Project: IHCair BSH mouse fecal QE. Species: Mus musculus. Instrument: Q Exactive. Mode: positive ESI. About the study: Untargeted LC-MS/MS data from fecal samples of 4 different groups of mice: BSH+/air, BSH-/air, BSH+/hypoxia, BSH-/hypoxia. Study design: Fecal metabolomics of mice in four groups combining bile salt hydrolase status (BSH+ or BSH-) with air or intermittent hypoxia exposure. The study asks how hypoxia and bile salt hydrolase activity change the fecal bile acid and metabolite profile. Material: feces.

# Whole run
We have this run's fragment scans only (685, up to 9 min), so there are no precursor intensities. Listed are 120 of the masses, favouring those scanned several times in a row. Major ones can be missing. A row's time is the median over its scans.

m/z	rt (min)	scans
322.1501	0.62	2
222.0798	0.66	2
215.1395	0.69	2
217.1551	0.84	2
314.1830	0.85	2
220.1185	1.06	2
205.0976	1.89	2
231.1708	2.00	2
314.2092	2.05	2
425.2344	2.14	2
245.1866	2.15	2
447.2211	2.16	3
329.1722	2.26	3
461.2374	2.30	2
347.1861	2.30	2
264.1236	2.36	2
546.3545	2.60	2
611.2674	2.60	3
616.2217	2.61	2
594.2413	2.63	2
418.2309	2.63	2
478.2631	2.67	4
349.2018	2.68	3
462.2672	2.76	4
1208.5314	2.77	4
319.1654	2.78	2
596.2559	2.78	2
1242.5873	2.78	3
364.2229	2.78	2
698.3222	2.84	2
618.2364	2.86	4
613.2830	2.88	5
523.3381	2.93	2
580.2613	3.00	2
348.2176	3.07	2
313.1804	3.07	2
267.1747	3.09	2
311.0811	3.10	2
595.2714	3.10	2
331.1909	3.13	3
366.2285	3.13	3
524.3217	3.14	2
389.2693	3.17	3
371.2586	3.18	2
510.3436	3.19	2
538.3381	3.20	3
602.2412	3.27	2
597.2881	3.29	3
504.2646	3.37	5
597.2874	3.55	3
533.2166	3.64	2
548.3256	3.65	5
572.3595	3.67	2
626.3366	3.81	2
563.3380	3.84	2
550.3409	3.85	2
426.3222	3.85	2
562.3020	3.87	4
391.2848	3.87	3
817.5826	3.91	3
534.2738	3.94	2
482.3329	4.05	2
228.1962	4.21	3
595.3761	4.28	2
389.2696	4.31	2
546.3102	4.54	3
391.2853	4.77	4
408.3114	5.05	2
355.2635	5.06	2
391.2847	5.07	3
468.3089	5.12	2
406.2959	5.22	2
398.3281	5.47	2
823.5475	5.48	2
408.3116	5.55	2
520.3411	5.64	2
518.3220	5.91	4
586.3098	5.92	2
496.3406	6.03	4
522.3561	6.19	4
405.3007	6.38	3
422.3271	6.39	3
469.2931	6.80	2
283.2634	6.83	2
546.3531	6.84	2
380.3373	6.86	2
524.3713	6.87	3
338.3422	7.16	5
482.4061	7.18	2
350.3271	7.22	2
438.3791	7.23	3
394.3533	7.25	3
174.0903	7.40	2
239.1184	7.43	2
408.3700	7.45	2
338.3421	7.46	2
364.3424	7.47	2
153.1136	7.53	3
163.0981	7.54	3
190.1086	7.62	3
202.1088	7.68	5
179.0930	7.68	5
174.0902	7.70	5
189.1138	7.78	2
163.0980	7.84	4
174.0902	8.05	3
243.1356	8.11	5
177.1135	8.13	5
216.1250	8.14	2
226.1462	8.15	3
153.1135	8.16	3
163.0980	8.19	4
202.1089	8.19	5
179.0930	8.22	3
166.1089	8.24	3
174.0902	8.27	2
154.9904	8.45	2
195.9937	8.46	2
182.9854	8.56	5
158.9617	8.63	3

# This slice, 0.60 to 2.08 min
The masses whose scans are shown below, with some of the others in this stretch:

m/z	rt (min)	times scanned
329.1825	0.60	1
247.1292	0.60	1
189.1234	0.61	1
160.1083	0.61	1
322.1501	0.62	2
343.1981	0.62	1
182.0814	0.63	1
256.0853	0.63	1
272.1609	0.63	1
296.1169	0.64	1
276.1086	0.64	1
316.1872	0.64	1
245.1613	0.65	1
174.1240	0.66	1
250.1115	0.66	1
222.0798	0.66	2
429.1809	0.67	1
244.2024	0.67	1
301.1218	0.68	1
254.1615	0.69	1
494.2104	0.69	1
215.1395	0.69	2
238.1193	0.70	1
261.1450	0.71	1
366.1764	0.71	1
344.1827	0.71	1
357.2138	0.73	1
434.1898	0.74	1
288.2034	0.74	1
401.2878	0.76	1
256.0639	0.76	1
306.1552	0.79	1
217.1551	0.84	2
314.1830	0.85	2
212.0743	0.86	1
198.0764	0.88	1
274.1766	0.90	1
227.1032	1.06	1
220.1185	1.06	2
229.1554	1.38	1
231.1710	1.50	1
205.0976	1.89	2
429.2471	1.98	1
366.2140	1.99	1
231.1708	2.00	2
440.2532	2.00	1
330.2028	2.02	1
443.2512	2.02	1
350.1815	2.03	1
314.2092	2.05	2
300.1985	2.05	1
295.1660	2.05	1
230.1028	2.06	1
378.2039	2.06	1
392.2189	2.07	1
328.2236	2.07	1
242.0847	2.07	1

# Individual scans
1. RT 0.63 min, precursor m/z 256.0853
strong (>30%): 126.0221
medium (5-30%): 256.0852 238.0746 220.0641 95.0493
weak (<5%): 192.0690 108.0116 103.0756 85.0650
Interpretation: [M+H]+ of C8H17NO6S, probably CC(C)(CO)C(O)C(=O)NCCS(=O)(=O)O. Class: Fatty Acyls.
Fragment ions:
  m/z 95.0493 C6H7O+
  m/z 108.0116 C2H6NO2S+
  m/z 126.0221 C2H8NO3S+
  m/z 220.0641 C8H14NO4S+
  m/z 238.0746 C8H16NO5S+
  m/z 256.0852 C8H18NO6S+ (precursor)
Possible structures for C8H17NO6S [M+H]+ (probability):
  CC(C)(CO)C(O)C(=O)NCCS(=O)(=O)O 74%
  something else 26%

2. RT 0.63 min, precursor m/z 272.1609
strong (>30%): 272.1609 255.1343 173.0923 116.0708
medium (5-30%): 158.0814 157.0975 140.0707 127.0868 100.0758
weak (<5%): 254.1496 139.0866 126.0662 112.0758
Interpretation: Likely formula C12H21N3O4 ([M+H]+, ion C12H22N3O4+). Class: Carboxylic acids and derivatives.
Fragment ions:
  m/z 100.0758 C5H10NO+
  m/z 112.0758 C6H10NO+
  m/z 116.0708 C5H10NO2+
  m/z 126.0662 C5H8N3O+
  m/z 127.0868 C6H11N2O+
  m/z 140.0707 C7H10NO2+
  m/z 157.0975 C7H13N2O2+
  m/z 158.0814 C7H12NO3+
  m/z 173.0923 C7H13N2O3+
  m/z 255.1343 C12H19N2O4+
  m/z 272.1609 C12H22N3O4+ (precursor)

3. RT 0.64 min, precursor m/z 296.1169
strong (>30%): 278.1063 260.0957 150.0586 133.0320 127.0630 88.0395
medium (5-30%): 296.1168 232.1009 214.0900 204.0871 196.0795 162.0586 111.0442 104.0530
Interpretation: Likely formula C11H21NO6S ([M+H]+, ion C11H22NO6S+).
Fragment ions:
  m/z 88.0395 C3H6NO2+
  m/z 104.0530 C4H10NS+
  m/z 111.0442 C6H7O2+
  m/z 133.0320 C5H9O2S+
  m/z 150.0586 C5H12NO2S+
  m/z 162.0586 C6H12NO2S+
  m/z 196.0795 C10H14NOS+
  m/z 204.0871 C8H14NO5+
  m/z 214.0900 C10H16NO2S+
  m/z 232.1009 C10H18NO3S+
  m/z 260.0957 C11H18NO4S+
  m/z 278.1063 C11H20NO5S+
  m/z 296.1168 C11H22NO6S+ (precursor)
Possible structures for C11H21NO6S [M+H]+ (probability):
  CSCCC(NCC1(O)OC(C)C(O)C1O)C(=O)O (in silico) 15%
  CSCCC(NC1OC(C)C(O)C(O)C1O)C(=O)O (in silico) 4%
  something else 81%

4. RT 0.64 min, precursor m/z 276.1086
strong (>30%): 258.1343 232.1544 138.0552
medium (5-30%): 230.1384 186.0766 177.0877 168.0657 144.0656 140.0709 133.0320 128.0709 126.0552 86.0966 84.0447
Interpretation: The ion is C11H18NO7+.
Fragment ions:
  m/z 84.0447 C4H6NO+
  m/z 86.0966 C5H12N+
  m/z 126.0552 C6H8NO2+
  m/z 128.0709 C6H10NO2+
  m/z 138.0552 C7H8NO2+
  m/z 140.0709 C7H10NO2+
  m/z 144.0656 C6H10NO3+
  m/z 168.0657 C8H10NO3+
  m/z 186.0766 C8H12NO4+
Possible structures (probability):
  CC(O)=NC1C2OCC(O2)C(O)C1OC(C)C(=O)O as [M+H]+ 18%
  N-Acetylmuramic Acid, CC(=O)NC1C(O)OC(CO)C(O)C1OC(C)C(=O)O as [M+H-H2O]+ 16%
  something else 66%

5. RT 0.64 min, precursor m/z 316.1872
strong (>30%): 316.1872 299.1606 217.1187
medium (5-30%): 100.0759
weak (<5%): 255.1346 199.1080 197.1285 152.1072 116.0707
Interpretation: Tentatively Val-Pro-Thr, CC(C)C(N)C(=O)N1CCCC1C(=O)NC(C(=O)O)C(C)O or a related isomer (C14H25N3O5, [M+H]+). Class: Carboxylic acids and derivatives.
Fragment ions:
  m/z 100.0759 C5H10NO+
  m/z 197.1285 C10H17N2O2+
  m/z 199.1080 C9H15N2O3+
  m/z 217.1187 C9H17N2O4+
  m/z 299.1606 C14H23N2O5+
  m/z 316.1872 C14H26N3O5+ (precursor)

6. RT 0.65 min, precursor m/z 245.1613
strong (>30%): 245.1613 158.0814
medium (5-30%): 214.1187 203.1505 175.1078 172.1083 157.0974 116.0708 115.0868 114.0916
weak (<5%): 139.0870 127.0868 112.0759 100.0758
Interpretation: Likely formula C10H20N4O3 ([M+H]+, ion C10H21N4O3+). Class: Carboxylic acids and derivatives.
Fragment ions:
  m/z 100.0758 C5H10NO+
  m/z 112.0759 C6H10NO+
  m/z 114.0916 C6H12NO+
  m/z 115.0868 C5H11N2O+
  m/z 116.0708 C5H10NO2+
  m/z 127.0868 C6H11N2O+
  m/z 139.0870 C7H11N2O+
  m/z 157.0974 C7H13N2O2+
  m/z 158.0814 C7H12NO3+
  m/z 172.1083 C7H14N3O2+
  m/z 175.1078 C7H15N2O3+
  m/z 203.1505 C8H19N4O2+
  m/z 214.1187 C9H16N3O3+
  m/z 245.1613 C10H21N4O3+ (precursor)
Possible structures for C10H20N4O3 [M+H]+ (probability):
  CN=C(NC)NCCCC(NC(C)=O)C(=O)O (in silico) 23%
  something else 77%

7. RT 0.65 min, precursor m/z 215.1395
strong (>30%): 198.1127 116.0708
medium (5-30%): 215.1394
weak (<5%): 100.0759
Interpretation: Likely formula C10H18N2O3 ([M+H]+, ion C10H19N2O3+). Class: Carboxylic acids and derivatives.
Fragment ions:
  m/z 100.0759 C5H10NO+
  m/z 116.0708 C5H10NO2+
  m/z 198.1127 C10H16NO3+
  m/z 215.1394 C10H19N2O3+ (precursor)

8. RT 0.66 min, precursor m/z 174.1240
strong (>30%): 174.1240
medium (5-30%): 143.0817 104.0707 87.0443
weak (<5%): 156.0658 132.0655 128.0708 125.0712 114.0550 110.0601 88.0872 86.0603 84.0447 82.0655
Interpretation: Likely formula C7H15N3O2 ([M+H]+, ion C7H16N3O2+). Class: Carboxylic acids and derivatives.
Fragment ions:
  m/z 86.0603 C4H8NO+
  m/z 87.0443 C4H7O2+
  m/z 88.0872 C3H10N3+
  m/z 104.0707 C4H10NO2+
  m/z 110.0601 C6H8NO+
  m/z 114.0550 C5H8NO2+
  m/z 125.0712 C6H9N2O+
  m/z 128.0708 C6H10NO2+
  m/z 143.0817 C6H11N2O2+
  m/z 174.1240 C7H16N3O2+ (precursor)
Possible structures for C7H15N3O2 [M+H]+ (probability):
  CN=C(NC)NCCCC(=O)O (in silico) 23%
  something else 77%

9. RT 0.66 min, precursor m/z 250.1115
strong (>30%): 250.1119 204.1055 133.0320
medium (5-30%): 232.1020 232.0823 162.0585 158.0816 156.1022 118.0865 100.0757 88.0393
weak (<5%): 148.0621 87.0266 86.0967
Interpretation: Likely formula C10H19NO4S ([M+H]+, ion C10H20NO4S+). Class: Carboxylic acids and derivatives.
Fragment ions:
  m/z 87.0266 C4H7S+
  m/z 88.0393 C3H6NO2+
  m/z 100.0757 C5H10NO+
  m/z 118.0865 C5H12NO2+
  m/z 133.0320 C5H9O2S+
  m/z 156.1022 C8H14NO2+
  m/z 158.0816 C7H12NO3+
  m/z 162.0585 C6H12NO2S+
  m/z 204.1055 C9H18NO2S+
  m/z 250.1119 C10H20NO4S+ (precursor)

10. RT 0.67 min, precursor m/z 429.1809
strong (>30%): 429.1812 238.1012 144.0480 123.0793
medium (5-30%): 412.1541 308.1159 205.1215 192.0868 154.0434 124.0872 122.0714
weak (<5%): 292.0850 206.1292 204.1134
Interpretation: Formula candidates: C18H29N4O6S+ 0.73. The first would be C18H28N4O6S as [M+H]+. Assuming C18H29N4O6S+: assigned product ions: 412.1541 C18H26N3O6S+, 308.1159 C12H22NO6S+, 238.1012 C11H16N3OS+, 206.1292 C11H16N3O+, 204.1134 C11H14N3O+, 192.0868 C7H14NO5+, 154.0434 C6H8N3S+, 144.0480 C6H10NOS+, 124.0872 C6H10N3+, 122.0714 C6H8N3+.

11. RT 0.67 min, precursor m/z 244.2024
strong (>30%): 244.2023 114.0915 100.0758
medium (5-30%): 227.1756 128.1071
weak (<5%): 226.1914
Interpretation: Likely formula C12H25N3O2 ([M+H]+, ion C12H26N3O2+). Class: Carboxylic acids and derivatives.
Fragment ions:
  m/z 100.0758 C5H10NO+
  m/z 114.0915 C6H12NO+
  m/z 128.1071 C7H14NO+
  m/z 227.1756 C12H23N2O2+
  m/z 244.2023 C12H26N3O2+ (precursor)
Possible structures for C12H25N3O2 [M+H]+ (probability):
  CCC(=O)NCCCCNCCCNC(C)=O (in silico) 11%
  CCC(=O)NCCCNCCCCNC(C)=O (in silico) 5%
  something else 84%

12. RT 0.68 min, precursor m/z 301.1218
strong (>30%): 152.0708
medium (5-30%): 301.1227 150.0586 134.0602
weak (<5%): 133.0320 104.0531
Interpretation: Tentatively CSCCC(NCc1c(CO)cnc(C)c1O)C(=O)O (C13H20N2O4S, [M+H]+).
Fragment ions:
  m/z 134.0602 C8H8NO+
  m/z 150.0586 C5H12NO2S+
  m/z 152.0708 C8H10NO2+
  m/z 301.1227 C13H21N2O4S+ (precursor)
Possible structures for C13H20N2O4S [M+H]+ (probability):
  CSCCC(NCc1c(CO)cnc(C)c1O)C(=O)O 70%
  something else 30%

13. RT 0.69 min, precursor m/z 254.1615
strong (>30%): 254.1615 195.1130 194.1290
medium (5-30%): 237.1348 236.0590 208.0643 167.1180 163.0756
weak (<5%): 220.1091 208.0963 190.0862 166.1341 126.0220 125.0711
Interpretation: The ion is C11H20N5O2+. Class: Carboxylic acids and derivatives.
Fragment ions:
  m/z 125.0711 C6H9N2O+
  m/z 166.1341 C9H16N3+
  m/z 167.1180 C9H15N2O+
  m/z 194.1290 C10H16N3O+
  m/z 195.1130 C10H15N2O2+
  m/z 237.1348 C11H17N4O2+
  m/z 254.1615 C11H20N5O2+ (precursor)

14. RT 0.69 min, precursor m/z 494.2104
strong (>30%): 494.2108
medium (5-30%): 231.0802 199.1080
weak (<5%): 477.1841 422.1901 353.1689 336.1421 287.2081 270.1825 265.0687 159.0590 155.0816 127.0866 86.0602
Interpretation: Formula candidates: C27H32N3O4S+ 0.41. Precursor loses NH3 to 477.1841. Small ions: 155.0816 C7H11N2O2+, 127.0866 C6H11N2O+, 86.0602 C4H8NO+.

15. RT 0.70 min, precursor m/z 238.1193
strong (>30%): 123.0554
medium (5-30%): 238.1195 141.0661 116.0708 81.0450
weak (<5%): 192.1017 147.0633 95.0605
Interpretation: Likely formula C11H15N3O3 ([M+H]+, ion C11H16N3O3+). Class: Carboxylic acids and derivatives.
Fragment ions:
  m/z 81.0450 C4H5N2+
  m/z 116.0708 C5H10NO2+
  m/z 123.0554 C6H7N2O+
  m/z 141.0661 C6H9N2O2+
  m/z 238.1195 C11H16N3O3+ (precursor)
Possible structures for C11H15N3O3 [M+H]+ (probability):
  O=C(O)C1CCCN1C(=O)CCc1c[nH]cn1 (in silico) 21%
  something else 79%

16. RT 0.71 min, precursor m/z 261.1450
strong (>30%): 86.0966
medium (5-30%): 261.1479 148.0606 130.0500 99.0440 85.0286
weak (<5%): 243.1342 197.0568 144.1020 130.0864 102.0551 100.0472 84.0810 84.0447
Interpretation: Formula C11H20N2O5, ion [M+H]+. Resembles Leu-Glu (CC(C)CC(N)C(=O)NC(CCC(=O)O)C(=O)O) but not peak for peak; possibly an isomer. The isomer Isoleucylglutamate (CCC(C)C(N)C(=O)NC(CCC(=O)O)C(=O)O) fits about as well. (Organic acids and derivatives > Carboxylic acids and derivatives).
Fragment ions:
  m/z 84.0447 C4H6NO+
  m/z 84.0810 C5H10N+
  m/z 85.0286 C4H5O2+
  m/z 86.0966 C5H12N+
  m/z 102.0551 C4H8NO2+
  m/z 130.0500 C5H8NO3+
  m/z 130.0864 C6H12NO2+
  m/z 148.0606 C5H10NO4+
  m/z 243.1342 C11H19N2O4+
  m/z 261.1479 C11H21N2O5+ (precursor)

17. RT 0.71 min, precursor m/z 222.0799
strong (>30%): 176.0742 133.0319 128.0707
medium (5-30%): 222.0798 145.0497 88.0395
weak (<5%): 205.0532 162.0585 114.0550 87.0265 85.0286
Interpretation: Likely formula C8H15NO4S ([M+H]+, ion C8H16NO4S+). Class: Carboxylic acids and derivatives.
Fragment ions:
  m/z 85.0286 C4H5O2+
  m/z 88.0395 C3H6NO2+
  m/z 128.0707 C6H10NO2+
  m/z 133.0319 C5H9O2S+
  m/z 145.0497 C6H9O4+
  m/z 176.0742 C7H14NO2S+
  m/z 205.0532 C8H13O4S+
  m/z 222.0798 C8H16NO4S+ (precursor)

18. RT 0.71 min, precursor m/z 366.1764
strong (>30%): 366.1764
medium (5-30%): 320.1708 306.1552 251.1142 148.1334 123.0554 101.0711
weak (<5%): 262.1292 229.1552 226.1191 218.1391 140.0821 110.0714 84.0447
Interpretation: Formula candidates: C16H24N5O5+ 0.13. Precursor loses CH2O2 to 320.1708, C2H4O2 to 306.1552. Small ions: 148.1334 C7H18NO2+, 140.0821 C6H10N3O+, 123.0554 C6H7N2O+, 110.0714 C5H8N3+, 101.0711 C4H9N2O+, 84.0447 C4H6NO+.

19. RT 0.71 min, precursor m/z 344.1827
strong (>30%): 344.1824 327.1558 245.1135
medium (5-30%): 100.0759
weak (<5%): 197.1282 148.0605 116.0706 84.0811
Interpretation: Likely formula C15H25N3O6 ([M+H]+, ion C15H26N3O6+). Class: Carboxylic acids and derivatives.
Fragment ions:
  m/z 100.0759 C5H10NO+
  m/z 148.0605 C5H10NO4+
  m/z 245.1135 C10H17N2O5+
  m/z 327.1558 C15H23N2O6+
  m/z 344.1824 C15H26N3O6+ (precursor)

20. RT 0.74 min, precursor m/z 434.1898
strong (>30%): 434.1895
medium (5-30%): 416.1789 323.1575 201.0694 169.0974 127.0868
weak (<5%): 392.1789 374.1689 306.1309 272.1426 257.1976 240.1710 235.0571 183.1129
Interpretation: Likely formula C17H31N5O4S2 ([M+H]+, ion C17H32N5O4S2+). Class: Carboxylic acids and derivatives.
Fragment ions:
  m/z 127.0868 C6H11N2O+
  m/z 169.0974 C8H13N2O2+
  m/z 183.1129 C9H15N2O2+
  m/z 240.1710 C12H22N3O2+
  m/z 257.1976 C12H25N4O2+
  m/z 272.1426 C12H22N3O2S+
  m/z 306.1309 C12H24N3O2S2+
  m/z 323.1575 C12H27N4O2S2+
  m/z 374.1689 C15H28N5O2S2+
  m/z 392.1789 C15H30N5O3S2+
  m/z 416.1789 C17H30N5O3S2+
  m/z 434.1895 C17H32N5O4S2+ (precursor)

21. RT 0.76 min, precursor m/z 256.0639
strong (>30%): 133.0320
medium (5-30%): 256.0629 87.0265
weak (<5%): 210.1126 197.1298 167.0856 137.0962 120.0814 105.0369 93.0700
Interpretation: Formula candidates: C11H14NO4S+ 0.69. The first would be C11H13NO4S as [M+H]+. Assuming C11H14NO4S+: assigned ions: 137.0962 C9H13O+, 133.0320 C5H9O2S+, 87.0265 C4H7S+.

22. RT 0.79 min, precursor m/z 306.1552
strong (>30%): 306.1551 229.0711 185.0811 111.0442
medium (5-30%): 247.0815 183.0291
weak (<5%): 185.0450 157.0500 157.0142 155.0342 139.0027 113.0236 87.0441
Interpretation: Ion formula probably C13H24NO7+.
Fragment ions:
  m/z 111.0442 C6H7O2+
  m/z 155.0342 C7H7O4+
  m/z 157.0500 C7H9O4+
  m/z 185.0811 C9H13O4+
  m/z 229.0711 C10H13O6+
  m/z 247.0815 C10H15O7+
  m/z 306.1551 C13H24NO7+ (precursor)

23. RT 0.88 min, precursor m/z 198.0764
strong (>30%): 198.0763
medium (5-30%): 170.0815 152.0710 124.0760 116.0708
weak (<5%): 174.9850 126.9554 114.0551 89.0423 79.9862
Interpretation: [M+H-H2O]+ of C9H13NO5, probably Succinyl-L-proline, O=C(O)CCC(=O)N1CCCC1C(=O)O.
Fragment ions:
  m/z 114.0551 C5H8NO2+ (*N1CCCC1C(=O)O)
  m/z 116.0708 C5H10NO2+ (*N1CCCC1C(=O)O)
  m/z 124.0760 C7H10NO+
  m/z 152.0710 C8H10NO2+
  m/z 170.0815 C8H12NO3+
  m/z 198.0763 C9H12NO4+ (precursor)
Possible structures for C9H13NO5 [M+H-H2O]+ (probability):
  Succinyl-L-proline, O=C(O)CCC(=O)N1CCCC1C(=O)O 81%
  something else 19%

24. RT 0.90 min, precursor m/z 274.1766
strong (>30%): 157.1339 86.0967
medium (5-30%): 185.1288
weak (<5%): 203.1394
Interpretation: Likely formula C12H23N3O4 ([M+H]+, ion C12H24N3O4+). Class: Polypeptides.
Fragment ions:
  m/z 86.0967 C5H12N+
  m/z 157.1339 C8H17N2O+
  m/z 185.1288 C9H17N2O2+
Possible structures for C12H23N3O4 [M+H]+ (probability):
  Ile-Ala-Ala, CCC(C)C(N)C(=O)NC(C)C(=O)NC(C)C(=O)O 13%
  Leu-Ala-Ala, CC(C)CC(N)C(=O)NC(C)C(=O)NC(C)C(=O)O 7%
  Ala-Ile-Ala, CCC(C)C(NC(=O)C(C)N)C(=O)NC(C)C(=O)O 5%
  Ala-Leu-Ala, CC(C)CC(NC(=O)C(C)N)C(=O)NC(C)C(=O)O 3%
  something else 72%

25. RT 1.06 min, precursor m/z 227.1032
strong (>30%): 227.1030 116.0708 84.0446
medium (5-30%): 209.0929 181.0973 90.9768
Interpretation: Tentatively PyroGlu-Pro, O=C1CCC(C(=O)N2CCCC2C(=O)O)N1 or a related isomer (C10H14N2O4, [M+H]+). Class: Carboxylic acids and derivatives.
Fragment ions:
  m/z 84.0446 C4H6NO+
  m/z 116.0708 C5H10NO2+
  m/z 181.0973 C9H13N2O2+
  m/z 209.0929 C10H13N2O3+
  m/z 227.1030 C10H15N2O4+ (precursor)

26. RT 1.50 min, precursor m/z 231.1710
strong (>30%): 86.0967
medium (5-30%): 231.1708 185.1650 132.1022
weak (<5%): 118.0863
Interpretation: Likely formula C11H22N2O3 ([M+H]+, ion C11H23N2O3+). Class: Carboxylic acids and derivatives.
Fragment ions:
  m/z 86.0967 C5H12N+
  m/z 118.0863 C5H12NO2+
  m/z 132.1022 C6H14NO2+
  m/z 185.1650 C10H21N2O+
  m/z 231.1708 C11H23N2O3+ (precursor)

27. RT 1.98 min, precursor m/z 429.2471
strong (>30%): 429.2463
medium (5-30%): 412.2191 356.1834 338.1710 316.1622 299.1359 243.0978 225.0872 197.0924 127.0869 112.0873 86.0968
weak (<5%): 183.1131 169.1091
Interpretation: Formula candidates: C21H34N4NaO4+ 0.10. Small ions: 127.0869 C6H11N2O+, 112.0873 C5H10N3+, 86.0968 C5H12N+. Commonly read as 86.0968 (leucine or isoleucine immonium), though other structures fit.

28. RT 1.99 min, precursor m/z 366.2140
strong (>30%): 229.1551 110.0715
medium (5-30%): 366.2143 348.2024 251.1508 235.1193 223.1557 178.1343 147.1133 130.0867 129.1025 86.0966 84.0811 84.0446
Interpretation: Likely formula C17H27N5O4 ([M+H]+, ion C17H28N5O4+).
Fragment ions:
  m/z 84.0446 C4H6NO+
  m/z 84.0811 C5H10N+
  m/z 86.0966 C5H12N+
  m/z 110.0715 C5H8N3+
  m/z 129.1025 C6H13N2O+
  m/z 130.0867 C6H12NO2+
  m/z 147.1133 C6H15N2O2+
  m/z 178.1343 C10H16N3+
  m/z 223.1557 C11H19N4O+
  m/z 229.1551 C11H21N2O3+
  m/z 235.1193 C11H15N4O2+
  m/z 251.1508 C12H19N4O2+
  m/z 348.2024 C17H26N5O3+
  m/z 366.2143 C17H28N5O4+ (precursor)
Possible structures for C17H27N5O4 [M+H]+ (probability):
  CC(C)CC(NC(=O)C1CCCN1C(=O)C(N)Cc1cnc[nH]1)C(=O)O 29%
  CCC(C)C(NC(=O)C1CCCN1C(=O)C(N)Cc1cnc[nH]1)C(=O)O 21%
  something else 50%

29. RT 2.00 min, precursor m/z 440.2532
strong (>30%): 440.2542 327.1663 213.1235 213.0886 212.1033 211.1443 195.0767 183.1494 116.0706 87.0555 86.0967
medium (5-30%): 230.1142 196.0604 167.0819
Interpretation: Small ions: 167.0819 C8H11N2O2+, 116.0706 C5H10NO2+, 87.0555 C3H7N2O+, 86.0967 C5H12N+. Commonly read as 86.0967 (leucine or isoleucine immonium), though other structures fit.

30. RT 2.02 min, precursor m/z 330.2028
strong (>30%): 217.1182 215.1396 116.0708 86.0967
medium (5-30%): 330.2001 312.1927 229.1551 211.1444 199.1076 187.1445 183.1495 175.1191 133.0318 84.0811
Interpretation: Tentatively Ile-Thr-Pro, CCC(C)C(N)C(=O)NC(C(=O)N1CCCC1C(=O)O)C(C)O or a related isomer (C15H27N3O5, [M+H]+). Class: Carboxylic acids and derivatives.
Fragment ions:
  m/z 84.0811 C5H10N+
  m/z 86.0967 C5H12N+
  m/z 116.0708 C5H10NO2+
  m/z 183.1495 C10H19N2O+
  m/z 187.1445 C9H19N2O2+
  m/z 199.1076 C9H15N2O3+
  m/z 211.1444 C11H19N2O2+
  m/z 215.1396 C10H19N2O3+
  m/z 217.1182 C9H17N2O4+
  m/z 229.1551 C11H21N2O3+
  m/z 312.1927 C15H26N3O4+
  m/z 330.2001 C15H28N3O5+ (precursor)
Possible structures for C15H27N3O5 [M+H]+ (probability):
  Ile-Thr-Pro, CCC(C)C(N)C(=O)NC(C(=O)N1CCCC1C(=O)O)C(C)O 25%
  Leu-Thr-Pro, CC(C)CC(N)C(=O)NC(C(=O)N1CCCC1C(=O)O)C(C)O 13%
  something else 62%

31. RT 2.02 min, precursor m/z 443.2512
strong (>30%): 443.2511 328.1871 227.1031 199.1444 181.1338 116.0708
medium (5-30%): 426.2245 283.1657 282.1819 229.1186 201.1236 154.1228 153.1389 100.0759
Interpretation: Likely formula C20H34N4O7 ([M+H]+, ion C20H35N4O7+). Class: Carboxylic acids and derivatives.
Fragment ions:
  m/z 100.0759 C5H10NO+
  m/z 116.0708 C5H10NO2+
  m/z 153.1389 C9H17N2+
  m/z 154.1228 C9H16NO+
  m/z 181.1338 C10H17N2O+
  m/z 199.1444 C10H19N2O2+
  m/z 201.1236 C9H17N2O3+
  m/z 227.1031 C10H15N2O4+
  m/z 229.1186 C10H17N2O4+
  m/z 282.1819 C14H24N3O3+
  m/z 283.1657 C14H23N2O4+
  m/z 328.1871 C15H26N3O5+
  m/z 426.2245 C20H32N3O7+
  m/z 443.2511 C20H35N4O7+ (precursor)

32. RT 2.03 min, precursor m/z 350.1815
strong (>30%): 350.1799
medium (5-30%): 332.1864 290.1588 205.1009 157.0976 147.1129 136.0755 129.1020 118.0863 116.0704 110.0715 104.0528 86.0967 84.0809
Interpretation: Small ions: 157.0976 C7H13N2O2+, 147.1129 C6H15N2O2+, 118.0863 C5H12NO2+, 116.0704 C5H10NO2+, 110.0715 C5H8N3+, 86.0967 C5H12N+, 84.0809 C5H10N+. Commonly read as 110.0715 (histidine immonium), 86.0967 (leucine or isoleucine immonium), 84.0809 (lysine or pipecolate immonium), though other structures fit.

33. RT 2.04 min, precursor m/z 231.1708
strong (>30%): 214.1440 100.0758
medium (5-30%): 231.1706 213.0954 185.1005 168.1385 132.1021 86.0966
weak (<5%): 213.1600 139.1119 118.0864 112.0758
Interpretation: Tentatively 2-(5-aminopentanoylamino)-4-methylpentanoic acid, CC(C)CC(NC(=O)CCCCN)C(=O)O or a related isomer (C11H22N2O3, [M+H]+). Class: Carboxylic acids and derivatives.
Fragment ions:
  m/z 86.0966 C5H12N+
  m/z 100.0758 C5H10NO+
  m/z 118.0864 C5H12NO2+
  m/z 132.1021 C6H14NO2+
  m/z 168.1385 C10H18NO+
  m/z 214.1440 C11H20NO3+
  m/z 231.1706 C11H23N2O3+ (precursor)

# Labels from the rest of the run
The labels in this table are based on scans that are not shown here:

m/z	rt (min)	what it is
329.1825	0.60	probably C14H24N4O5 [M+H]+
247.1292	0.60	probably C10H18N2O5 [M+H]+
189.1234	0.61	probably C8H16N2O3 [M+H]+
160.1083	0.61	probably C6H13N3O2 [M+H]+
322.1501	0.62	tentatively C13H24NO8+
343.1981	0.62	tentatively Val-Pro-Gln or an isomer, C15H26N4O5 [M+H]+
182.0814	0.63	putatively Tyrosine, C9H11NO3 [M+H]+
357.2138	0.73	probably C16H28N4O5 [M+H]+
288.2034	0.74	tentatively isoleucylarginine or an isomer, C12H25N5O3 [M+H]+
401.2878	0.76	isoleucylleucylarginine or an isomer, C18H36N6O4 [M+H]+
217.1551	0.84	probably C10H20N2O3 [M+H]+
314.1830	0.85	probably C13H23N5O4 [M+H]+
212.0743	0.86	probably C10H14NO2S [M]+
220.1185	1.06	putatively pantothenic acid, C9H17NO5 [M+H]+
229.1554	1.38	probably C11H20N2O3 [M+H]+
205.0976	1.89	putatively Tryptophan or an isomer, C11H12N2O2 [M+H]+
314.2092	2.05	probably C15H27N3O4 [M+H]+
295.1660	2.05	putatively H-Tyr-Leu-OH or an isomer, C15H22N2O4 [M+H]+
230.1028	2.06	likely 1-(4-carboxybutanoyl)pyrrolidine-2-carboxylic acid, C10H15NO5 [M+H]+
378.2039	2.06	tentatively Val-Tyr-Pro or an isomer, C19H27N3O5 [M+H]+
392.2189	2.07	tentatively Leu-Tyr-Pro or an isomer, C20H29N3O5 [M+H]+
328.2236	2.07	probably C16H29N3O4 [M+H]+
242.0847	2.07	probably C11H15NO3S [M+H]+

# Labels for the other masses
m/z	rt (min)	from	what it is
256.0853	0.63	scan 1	likely CC(C)(CO)C(O)C(=O)NCCS(=O)(=O)O, C8H17NO6S [M+H]+
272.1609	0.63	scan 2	probably C12H21N3O4 [M+H]+
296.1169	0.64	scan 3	probably C11H21NO6S [M+H]+
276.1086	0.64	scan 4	C11H18NO7+
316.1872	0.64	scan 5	tentatively Val-Pro-Thr or an isomer, C14H25N3O5 [M+H]+
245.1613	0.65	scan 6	probably C10H20N4O3 [M+H]+
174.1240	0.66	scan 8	probably C7H15N3O2 [M+H]+
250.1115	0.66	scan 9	probably C10H19NO4S [M+H]+
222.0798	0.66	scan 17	probably C8H15NO4S [M+H]+
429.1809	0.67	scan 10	unassigned
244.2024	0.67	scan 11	probably C12H25N3O2 [M+H]+
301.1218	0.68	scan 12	tentatively CSCCC(NCc1c(CO)cnc(C)c1O)C(=O)O, C13H20N2O4S [M+H]+
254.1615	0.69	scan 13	C11H20N5O2+
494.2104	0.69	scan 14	unassigned
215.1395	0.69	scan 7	probably C10H18N2O3 [M+H]+
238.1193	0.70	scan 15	probably C11H15N3O3 [M+H]+
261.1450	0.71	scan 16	tentatively Leu-Glu or an isomer, C11H20N2O5 [M+H]+
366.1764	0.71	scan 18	unassigned
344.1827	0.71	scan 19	probably C15H25N3O6 [M+H]+
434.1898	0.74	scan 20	probably C17H31N5O4S2 [M+H]+
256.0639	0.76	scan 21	unassigned
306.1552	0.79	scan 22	tentatively C13H24NO7+
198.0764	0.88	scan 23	likely Succinyl-L-proline, C9H13NO5 [M+H-H2O]+
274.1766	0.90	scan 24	probably C12H23N3O4 [M+H]+
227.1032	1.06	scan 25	tentatively PyroGlu-Pro or an isomer, C10H14N2O4 [M+H]+
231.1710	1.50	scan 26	probably C11H22N2O3 [M+H]+
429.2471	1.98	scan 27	unassigned
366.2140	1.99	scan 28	probably C17H27N5O4 [M+H]+
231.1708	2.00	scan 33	tentatively 2-(5-aminopentanoylamino)-4-methylpentanoic acid or an isomer, C11H22N2O3 [M+H]+
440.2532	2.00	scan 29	unassigned
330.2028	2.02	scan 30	tentatively Ile-Thr-Pro or an isomer, C15H27N3O5 [M+H]+
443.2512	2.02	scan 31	probably C20H34N4O7 [M+H]+
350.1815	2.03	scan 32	unassigned
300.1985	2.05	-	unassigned